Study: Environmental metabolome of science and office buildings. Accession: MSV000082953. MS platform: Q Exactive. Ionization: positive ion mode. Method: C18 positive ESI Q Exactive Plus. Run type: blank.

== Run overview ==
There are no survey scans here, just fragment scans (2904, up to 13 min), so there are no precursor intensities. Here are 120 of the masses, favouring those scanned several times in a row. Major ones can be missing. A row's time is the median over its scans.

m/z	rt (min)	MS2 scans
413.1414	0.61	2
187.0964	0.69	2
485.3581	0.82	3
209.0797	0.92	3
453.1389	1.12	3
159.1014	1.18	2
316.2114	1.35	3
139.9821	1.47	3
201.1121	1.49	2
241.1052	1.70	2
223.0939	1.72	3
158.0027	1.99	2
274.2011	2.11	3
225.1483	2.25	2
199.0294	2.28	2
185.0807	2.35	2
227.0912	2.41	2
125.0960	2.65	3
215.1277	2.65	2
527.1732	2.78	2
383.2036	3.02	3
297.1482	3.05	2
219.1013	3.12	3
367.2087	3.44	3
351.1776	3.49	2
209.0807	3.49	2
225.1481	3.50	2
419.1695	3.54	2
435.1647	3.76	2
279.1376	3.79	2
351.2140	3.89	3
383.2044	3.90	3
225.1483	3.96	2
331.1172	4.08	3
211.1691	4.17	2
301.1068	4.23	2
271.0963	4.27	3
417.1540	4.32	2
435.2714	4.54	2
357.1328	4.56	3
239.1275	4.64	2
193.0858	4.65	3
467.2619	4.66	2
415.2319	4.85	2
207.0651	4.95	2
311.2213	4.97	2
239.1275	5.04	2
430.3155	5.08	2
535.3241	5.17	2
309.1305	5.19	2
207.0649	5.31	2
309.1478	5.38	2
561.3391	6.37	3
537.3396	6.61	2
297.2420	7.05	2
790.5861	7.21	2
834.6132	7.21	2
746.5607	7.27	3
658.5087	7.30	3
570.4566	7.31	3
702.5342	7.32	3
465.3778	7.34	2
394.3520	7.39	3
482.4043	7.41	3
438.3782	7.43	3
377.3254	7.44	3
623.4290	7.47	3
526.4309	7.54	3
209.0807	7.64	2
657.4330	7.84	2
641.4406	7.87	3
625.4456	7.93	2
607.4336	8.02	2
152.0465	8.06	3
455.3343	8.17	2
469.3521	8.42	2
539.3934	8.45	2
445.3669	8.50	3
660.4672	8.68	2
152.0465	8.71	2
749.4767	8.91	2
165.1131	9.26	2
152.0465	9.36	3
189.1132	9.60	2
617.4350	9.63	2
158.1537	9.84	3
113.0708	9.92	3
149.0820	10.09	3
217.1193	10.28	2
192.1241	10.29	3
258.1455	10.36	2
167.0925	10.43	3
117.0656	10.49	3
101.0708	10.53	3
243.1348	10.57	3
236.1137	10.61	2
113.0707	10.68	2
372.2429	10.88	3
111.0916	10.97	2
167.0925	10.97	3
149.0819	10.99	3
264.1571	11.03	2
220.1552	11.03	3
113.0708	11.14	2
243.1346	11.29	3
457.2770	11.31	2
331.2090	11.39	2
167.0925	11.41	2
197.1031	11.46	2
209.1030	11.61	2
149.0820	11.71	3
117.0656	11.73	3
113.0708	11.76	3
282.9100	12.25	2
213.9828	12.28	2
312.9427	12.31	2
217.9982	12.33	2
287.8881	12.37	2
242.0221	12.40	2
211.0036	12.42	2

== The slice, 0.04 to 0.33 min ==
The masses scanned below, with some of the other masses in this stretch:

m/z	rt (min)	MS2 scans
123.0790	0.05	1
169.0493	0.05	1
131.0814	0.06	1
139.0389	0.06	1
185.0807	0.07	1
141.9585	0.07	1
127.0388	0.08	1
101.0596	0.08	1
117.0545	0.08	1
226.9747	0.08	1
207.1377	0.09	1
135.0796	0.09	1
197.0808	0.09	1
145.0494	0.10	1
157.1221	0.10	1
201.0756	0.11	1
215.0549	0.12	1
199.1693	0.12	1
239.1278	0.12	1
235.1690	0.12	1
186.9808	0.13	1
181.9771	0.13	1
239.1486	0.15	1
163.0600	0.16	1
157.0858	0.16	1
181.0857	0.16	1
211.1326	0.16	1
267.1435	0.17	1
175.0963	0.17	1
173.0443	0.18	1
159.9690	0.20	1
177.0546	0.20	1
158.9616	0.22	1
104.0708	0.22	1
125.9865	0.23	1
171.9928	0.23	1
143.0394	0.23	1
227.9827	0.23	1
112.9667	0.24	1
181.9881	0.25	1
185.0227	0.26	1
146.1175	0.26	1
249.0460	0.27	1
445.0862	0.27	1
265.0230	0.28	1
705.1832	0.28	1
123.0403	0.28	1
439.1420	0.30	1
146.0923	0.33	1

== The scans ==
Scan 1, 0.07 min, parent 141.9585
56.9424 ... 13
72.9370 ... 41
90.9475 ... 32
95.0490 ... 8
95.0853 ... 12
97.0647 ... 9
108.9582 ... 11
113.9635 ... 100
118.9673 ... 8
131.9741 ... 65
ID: Likely inorganic or metal-containing ion. Estimated probability 0.80.

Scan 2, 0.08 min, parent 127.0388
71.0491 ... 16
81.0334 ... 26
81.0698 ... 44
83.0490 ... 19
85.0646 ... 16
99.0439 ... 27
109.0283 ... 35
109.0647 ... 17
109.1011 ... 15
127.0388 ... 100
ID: The ion is C6H7O3+. Estimated probability 0.99.
Assigned peaks:
127.0388: C6H7O3+ precursor
109.0283: C6H5O2+ (H2O lost)
99.0439: C5H7O2+ (CO lost)
83.0490: C5H7O+ (CO2 lost)
81.0334: C5H5O+ (CH2O2 lost)
71.0491: C4H7O+ (C2O2 lost)

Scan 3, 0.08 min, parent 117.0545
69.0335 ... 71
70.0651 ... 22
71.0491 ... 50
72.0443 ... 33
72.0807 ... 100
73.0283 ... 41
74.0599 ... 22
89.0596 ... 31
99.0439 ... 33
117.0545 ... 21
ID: Losses from the precursor: H2O to 99.0439, CO to 89.0596, CH2O2 to 71.0491. Fragments with one fitting formula: 99.0439 C5H7O2+, 89.0596 C4H9O2+, 73.0283 C3H5O2+, 72.0443 C3H6NO+, 71.0491 C4H7O+, 69.0335 C4H5O+. Often a marker: 89.0596 (polyethylene glycol unit); isomers are possible.

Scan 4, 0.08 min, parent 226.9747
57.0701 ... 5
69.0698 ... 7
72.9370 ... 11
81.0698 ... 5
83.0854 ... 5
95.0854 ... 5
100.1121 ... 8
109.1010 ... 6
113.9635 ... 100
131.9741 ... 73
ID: Reads as iron adduct ion (FeC6H7N2O4+). Estimated probability 0.68.

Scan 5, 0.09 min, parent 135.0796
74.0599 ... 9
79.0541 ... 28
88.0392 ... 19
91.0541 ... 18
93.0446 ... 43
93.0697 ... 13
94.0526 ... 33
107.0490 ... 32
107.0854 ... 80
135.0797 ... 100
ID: Tentative composition C9H11O+. This spectrum alone may not be enough to confirm it. Estimated probability 0.67.
Assigned peaks:
135.0797: C9H11O+ precursor
107.0854: C8H11+ (CO lost)
107.0490: C7H7O+ (C2H4 lost)
93.0697: C7H9+ (C2H2O lost)
91.0541: C7H7+ (C2H4O lost)
79.0541: C6H7+ (C3H4O lost)

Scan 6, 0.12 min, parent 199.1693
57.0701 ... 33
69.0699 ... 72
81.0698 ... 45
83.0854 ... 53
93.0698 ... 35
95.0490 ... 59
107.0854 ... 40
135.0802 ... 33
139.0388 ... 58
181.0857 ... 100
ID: Likely formula C12H22O2 ([M+H]+, ion C12H23O2+). Estimated probability 0.85.
Candidates for C12H22O2 [M+H]+, with the chance of each:
0.14 5-Dodecanolide, CCCCCCCC1CCCC(=O)O1
0.04 3Z-Decenyl acetate, CCCCCCC=CCCOC(C)=O
0.82 other
Assigned peaks:
107.0854: C8H11+
95.0490: C6H7O+
93.0698: C7H9+
83.0854: C6H11+ (C6H12O2 lost)
81.0698: C6H9+ (C6H14O2 lost)
69.0699: C5H9+ (C7H14O2 lost)
57.0701: C4H9+ (C8H14O2 lost)

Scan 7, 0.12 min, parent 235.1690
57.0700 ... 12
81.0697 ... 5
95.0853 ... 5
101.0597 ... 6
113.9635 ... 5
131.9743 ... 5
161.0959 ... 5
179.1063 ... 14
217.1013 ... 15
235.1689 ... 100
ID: The ion is C15H23O2+. Estimated probability 0.98.
Assigned peaks:
235.1689: C15H23O2+ precursor
179.1063: C11H15O2+ (C4H8 lost)
161.0959: C11H13O+ (C4H10O lost)
101.0597: C5H9O2+ (C10H14 lost)
95.0853: C7H11+ (C8H12O2 lost)
81.0697: C6H9+ (C9H14O2 lost)
57.0700: C4H9+ (C11H14O2 lost)

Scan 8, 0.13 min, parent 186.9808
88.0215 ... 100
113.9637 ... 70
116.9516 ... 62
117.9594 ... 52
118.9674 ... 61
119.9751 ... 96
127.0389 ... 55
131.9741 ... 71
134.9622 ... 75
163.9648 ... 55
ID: Likely inorganic or metal-containing ion. A better scan would help confirm this. Estimated probability 0.78.

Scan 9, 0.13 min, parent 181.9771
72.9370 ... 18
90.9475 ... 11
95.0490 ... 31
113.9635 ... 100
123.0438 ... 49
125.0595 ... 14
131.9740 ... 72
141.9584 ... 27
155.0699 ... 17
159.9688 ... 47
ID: Reads as iron adduct ion (FeC5H6N2O2+). Estimated probability 0.88.

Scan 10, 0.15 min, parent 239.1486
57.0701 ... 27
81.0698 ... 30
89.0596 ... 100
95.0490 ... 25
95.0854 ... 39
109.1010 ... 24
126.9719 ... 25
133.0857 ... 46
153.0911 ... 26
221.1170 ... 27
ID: Tentative composition C10H23O6+. Estimated probability 0.83.
Candidates for C10H22O6 [M+H]+, with the chance of each:
0.20 pentaethylene glycol, OCCOCCOCCOCCOCCO
0.80 other
Assigned peaks:
153.0911: C9H13O2+
133.0857: C6H13O3+ (C4H10O3 lost)
109.1010: C8H13+
95.0854: C7H11+
95.0490: C6H7O+
89.0596: C4H9O2+ (C6H14O4 lost)
81.0698: C6H9+
57.0701: C4H9+ (C6H14O6 lost)

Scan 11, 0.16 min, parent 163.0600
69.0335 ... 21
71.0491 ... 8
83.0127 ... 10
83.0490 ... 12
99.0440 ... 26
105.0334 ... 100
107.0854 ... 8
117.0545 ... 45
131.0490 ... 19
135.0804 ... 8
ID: The ion is C6H11O5+.

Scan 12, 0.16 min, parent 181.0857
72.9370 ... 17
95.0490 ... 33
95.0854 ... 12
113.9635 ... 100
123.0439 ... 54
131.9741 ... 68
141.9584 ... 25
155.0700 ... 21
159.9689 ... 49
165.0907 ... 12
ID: Tentative composition C10H13O3+. Much of the strong signal is not assigned to this ion.

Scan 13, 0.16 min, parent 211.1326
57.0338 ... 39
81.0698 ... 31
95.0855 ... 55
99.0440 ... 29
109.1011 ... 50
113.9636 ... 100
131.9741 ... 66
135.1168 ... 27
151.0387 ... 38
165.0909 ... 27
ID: Likely formula C12H18O3 ([M+H]+, ion C12H19O3+). Estimated probability 0.98.
Assigned peaks:
165.0909: C10H13O2+ (C2H6O lost)
135.1168: C10H15+ (C2H4O3 lost)
109.1011: C8H13+ (C4H6O3 lost)
99.0440: C5H7O2+ (C7H12O lost)
95.0855: C7H11+ (C5H8O3 lost)
81.0698: C6H9+ (C6H10O3 lost)
57.0338: C3H5O+ (C9H14O2 lost)

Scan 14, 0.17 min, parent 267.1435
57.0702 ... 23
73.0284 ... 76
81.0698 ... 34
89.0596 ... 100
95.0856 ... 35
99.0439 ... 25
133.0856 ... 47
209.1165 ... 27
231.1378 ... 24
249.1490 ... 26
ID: Likely formula C11H22O7 ([M+H]+, ion C11H23O7+). A better scan would help confirm this. Estimated probability 0.82.
Candidates for C11H22O7 [M+H]+, with the chance of each:
0.15 O=COCCOCCOCCOCCOCCO (in silico)
0.85 other
Assigned peaks:
133.0856: C6H13O3+ (C5H10O4 lost)
99.0439: C5H7O2+
95.0856: C7H11+
89.0596: C4H9O2+ (C7H14O5 lost)
81.0698: C6H9+
73.0284: C3H5O2+ (C8H18O5 lost)
57.0702: C4H9+

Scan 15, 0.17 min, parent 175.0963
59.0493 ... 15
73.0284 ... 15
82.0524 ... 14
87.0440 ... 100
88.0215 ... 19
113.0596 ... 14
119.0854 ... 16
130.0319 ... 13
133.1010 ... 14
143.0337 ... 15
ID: Tentative composition C8H15O4+. Estimated probability 0.78.
Assigned peaks:
113.0596: C6H9O2+ (C2H6O2 lost)
87.0440: C4H7O2+ (C4H8O2 lost)
73.0284: C3H5O2+ (C5H10O2 lost)
59.0493: C3H7O+ (C5H8O3 lost)

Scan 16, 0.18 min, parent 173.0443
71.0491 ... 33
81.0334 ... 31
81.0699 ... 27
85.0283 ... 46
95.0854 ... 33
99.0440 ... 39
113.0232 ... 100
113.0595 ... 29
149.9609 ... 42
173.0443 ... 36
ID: Tentative composition C7H9O5+. Estimated probability 0.87.
Assigned peaks:
173.0443: C7H9O5+ precursor
113.0232: C5H5O3+ (C2H4O2 lost)
99.0440: C5H7O2+ (C2H2O3 lost)
85.0283: C4H5O2+ (C3H4O3 lost)
81.0334: C5H5O+ (C2H4O4 lost)
71.0491: C4H7O+ (C3H2O4 lost)

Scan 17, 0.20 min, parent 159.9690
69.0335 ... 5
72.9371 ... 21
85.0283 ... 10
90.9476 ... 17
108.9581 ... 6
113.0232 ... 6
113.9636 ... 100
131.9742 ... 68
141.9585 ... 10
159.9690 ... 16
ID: Reads as iron adduct ion (FeC3H6NO3+). Estimated probability 0.97.

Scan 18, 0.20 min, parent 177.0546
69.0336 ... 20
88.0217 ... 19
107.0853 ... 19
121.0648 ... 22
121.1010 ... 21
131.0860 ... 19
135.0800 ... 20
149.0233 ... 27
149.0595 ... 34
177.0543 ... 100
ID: The ion is C10H9O3+.

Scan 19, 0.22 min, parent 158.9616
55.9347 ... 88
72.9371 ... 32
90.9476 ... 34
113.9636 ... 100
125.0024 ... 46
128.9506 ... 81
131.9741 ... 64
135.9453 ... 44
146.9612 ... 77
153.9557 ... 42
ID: Likely salt cluster ion. Estimated probability 0.80.

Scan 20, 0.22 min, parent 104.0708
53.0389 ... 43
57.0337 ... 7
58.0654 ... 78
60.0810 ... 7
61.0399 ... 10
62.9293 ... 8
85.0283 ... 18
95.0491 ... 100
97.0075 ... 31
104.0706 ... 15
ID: Tentative composition C4H10NO2+.

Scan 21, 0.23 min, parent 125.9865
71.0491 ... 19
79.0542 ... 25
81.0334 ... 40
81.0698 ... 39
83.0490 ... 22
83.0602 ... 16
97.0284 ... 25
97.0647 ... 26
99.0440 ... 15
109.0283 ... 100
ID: Likely inorganic or metal-containing ion. A better scan would help confirm this. Estimated probability 0.73.

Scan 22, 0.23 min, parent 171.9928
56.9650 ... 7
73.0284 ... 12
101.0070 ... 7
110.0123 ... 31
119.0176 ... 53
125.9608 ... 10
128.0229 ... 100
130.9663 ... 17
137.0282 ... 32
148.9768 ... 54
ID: Likely inorganic or metal-containing ion. A better scan would help confirm this. Estimated probability 0.78.

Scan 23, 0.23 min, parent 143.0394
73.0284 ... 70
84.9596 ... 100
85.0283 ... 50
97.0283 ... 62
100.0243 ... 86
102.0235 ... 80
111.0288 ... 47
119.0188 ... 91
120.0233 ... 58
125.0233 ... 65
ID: Unassigned.

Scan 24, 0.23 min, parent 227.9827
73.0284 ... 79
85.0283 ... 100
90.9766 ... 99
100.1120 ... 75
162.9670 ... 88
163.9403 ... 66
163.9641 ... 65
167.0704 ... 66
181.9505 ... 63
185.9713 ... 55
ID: Likely inorganic or metal-containing ion. A better scan would help confirm this. Estimated probability 0.78.

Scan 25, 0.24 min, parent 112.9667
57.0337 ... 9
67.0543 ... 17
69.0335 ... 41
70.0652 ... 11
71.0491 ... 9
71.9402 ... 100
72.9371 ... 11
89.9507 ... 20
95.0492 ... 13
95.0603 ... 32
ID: No annotation.

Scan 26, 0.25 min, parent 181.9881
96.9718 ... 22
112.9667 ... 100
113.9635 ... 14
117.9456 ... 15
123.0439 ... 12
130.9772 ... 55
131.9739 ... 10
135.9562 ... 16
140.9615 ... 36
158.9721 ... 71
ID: Likely inorganic or metal-containing ion. Estimated probability 0.80.

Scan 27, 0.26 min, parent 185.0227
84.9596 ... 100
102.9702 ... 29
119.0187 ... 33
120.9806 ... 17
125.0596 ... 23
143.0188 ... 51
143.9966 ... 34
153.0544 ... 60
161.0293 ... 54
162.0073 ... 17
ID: Reads as calcium adduct ion (CaC5H9N2O3+). A better scan would help confirm this. Estimated probability 0.69.

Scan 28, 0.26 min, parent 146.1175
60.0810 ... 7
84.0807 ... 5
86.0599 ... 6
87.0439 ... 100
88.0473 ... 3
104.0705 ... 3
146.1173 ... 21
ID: [M]+ of C7H16NO2; best candidate, uncertain: Deoxycarnitine, C[N+](C)(C)CCCC(=O)O. Estimated probability 0.64.
Candidates for C7H16NO2 [M]+, with the chance of each:
0.64 Deoxycarnitine, C[N+](C)(C)CCCC(=O)O
0.16 Acetylcholine, CC(=O)OCC[N+](C)(C)C
0.20 other
Assigned peaks:
146.1173: C7H16NO2+ precursor
87.0439: C4H7O2+ (C3H9N lost)
86.0599: C4H8NO+ (C3H8O lost)
84.0807: C5H10N+ (C2H6O2 lost)
60.0810: C3H10N+ (C4H6O2 lost)

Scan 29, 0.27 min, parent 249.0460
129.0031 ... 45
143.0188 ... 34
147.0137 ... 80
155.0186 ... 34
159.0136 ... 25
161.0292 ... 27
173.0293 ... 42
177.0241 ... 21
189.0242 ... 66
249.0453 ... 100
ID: Losses from the precursor: C2H4O2 to 189.0242.

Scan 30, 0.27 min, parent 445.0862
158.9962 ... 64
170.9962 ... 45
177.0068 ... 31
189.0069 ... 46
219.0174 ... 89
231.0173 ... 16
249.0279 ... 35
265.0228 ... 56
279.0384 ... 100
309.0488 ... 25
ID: Losses from the precursor: C6H12O6 to 265.0228.

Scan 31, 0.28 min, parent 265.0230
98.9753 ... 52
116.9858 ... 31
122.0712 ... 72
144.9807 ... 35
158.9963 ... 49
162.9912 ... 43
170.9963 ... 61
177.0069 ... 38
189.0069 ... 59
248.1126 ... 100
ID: Reads as calcium adduct ion (CaC7H13O8+). A better scan would help confirm this. Estimated probability 0.95.

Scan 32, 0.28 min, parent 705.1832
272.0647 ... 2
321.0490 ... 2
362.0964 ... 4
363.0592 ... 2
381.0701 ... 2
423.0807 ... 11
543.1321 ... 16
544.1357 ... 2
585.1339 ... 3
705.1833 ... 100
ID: Tentative composition C27H38NaO20+. A better scan would help confirm this. Estimated probability 0.81.
Assigned peaks:
705.1833: C27H38NaO20+ precursor
543.1321: C21H28NaO15+ (C6H10O5 lost)
362.0964: C16H19NaO8+•
272.0647: C13H13NaO5+•

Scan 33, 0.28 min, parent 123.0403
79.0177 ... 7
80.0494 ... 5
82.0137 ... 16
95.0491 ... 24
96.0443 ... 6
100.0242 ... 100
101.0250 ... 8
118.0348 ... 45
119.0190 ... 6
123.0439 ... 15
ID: Reads as magnesium adduct ion (MgC4H7N2O+). Estimated probability 0.92.

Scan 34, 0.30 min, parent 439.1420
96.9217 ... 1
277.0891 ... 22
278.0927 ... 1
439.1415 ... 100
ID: Likely formula C15H28O13 ([M+Na]+, ion C15H28NaO13+). Estimated probability 0.86. Class: Glycerolipids.
Candidates for C15H28O13 [M+Na]+, with the chance of each:
0.10 OCC(O)COC1OC(CO)C(OC2OC(CO)C(O)C(O)C2O)C(O)C1O
0.04 OCC(O)COC1OC(C(O)CO)C(O)C1OC1OC(CO)C(O)C(O)C1O
0.04 OCC(O)COC1OC(CO)C(O)C(O)C1OC1OC(CO)C(O)C(O)C1O
0.82 other
Assigned peaks:
439.1415: C15H28NaO13+ precursor
277.0891: C9H18NaO8+ (C6H10O5 lost)

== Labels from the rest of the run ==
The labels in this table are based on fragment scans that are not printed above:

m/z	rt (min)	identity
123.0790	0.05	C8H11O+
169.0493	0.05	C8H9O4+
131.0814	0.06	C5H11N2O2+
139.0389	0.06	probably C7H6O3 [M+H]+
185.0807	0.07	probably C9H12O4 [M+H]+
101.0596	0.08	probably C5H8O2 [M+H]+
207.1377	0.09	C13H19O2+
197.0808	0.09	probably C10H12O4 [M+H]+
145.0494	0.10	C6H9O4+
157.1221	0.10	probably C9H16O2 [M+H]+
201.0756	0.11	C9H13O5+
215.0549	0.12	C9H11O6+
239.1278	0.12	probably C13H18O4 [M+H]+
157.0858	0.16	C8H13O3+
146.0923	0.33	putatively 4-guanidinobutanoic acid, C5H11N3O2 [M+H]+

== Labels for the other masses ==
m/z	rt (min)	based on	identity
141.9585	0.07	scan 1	probably an inorganic or metal-containing ion
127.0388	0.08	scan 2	C6H7O3+
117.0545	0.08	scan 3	unlabelled
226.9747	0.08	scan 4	probably an iron adduct ion
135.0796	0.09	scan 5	tentatively C9H11O+
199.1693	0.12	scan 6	probably C12H22O2 [M+H]+
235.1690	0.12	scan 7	C15H23O2+
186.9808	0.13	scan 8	probably an inorganic or metal-containing ion
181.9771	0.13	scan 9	probably an iron adduct ion
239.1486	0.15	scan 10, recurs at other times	tentatively C10H23O6+ (perhaps background, or a peak's tail)
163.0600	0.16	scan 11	probably C6H11O5+
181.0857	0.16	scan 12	tentatively C10H13O3+ (the spectrum may be mixed)
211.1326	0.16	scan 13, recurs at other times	probably C12H18O3 [M+H]+ (perhaps background, or a peak's tail)
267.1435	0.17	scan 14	probably C11H22O7 [M+H]+
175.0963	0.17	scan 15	tentatively C8H15O4+
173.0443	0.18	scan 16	tentatively C7H9O5+
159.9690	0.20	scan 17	probably an iron adduct ion
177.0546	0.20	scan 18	probably C10H9O3+
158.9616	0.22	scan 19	probably a salt cluster ion
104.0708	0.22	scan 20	tentatively C4H10NO2+
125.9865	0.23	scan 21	probably an inorganic or metal-containing ion
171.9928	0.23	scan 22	probably an inorganic or metal-containing ion
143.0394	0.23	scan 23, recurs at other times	unlabelled (perhaps background, or a peak's tail)
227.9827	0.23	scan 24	probably an inorganic or metal-containing ion
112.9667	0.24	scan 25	unlabelled
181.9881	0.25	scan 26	probably an inorganic or metal-containing ion
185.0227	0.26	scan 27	probably a calcium adduct ion
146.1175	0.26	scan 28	tentatively Deoxycarnitine, C7H16NO2 [M]+
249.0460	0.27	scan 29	unlabelled
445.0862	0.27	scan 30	unlabelled
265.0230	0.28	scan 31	probably a calcium adduct ion
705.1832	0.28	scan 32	tentatively C27H38NaO20+
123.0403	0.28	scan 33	probably a magnesium adduct ion
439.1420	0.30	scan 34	probably C15H28O13 [M+Na]+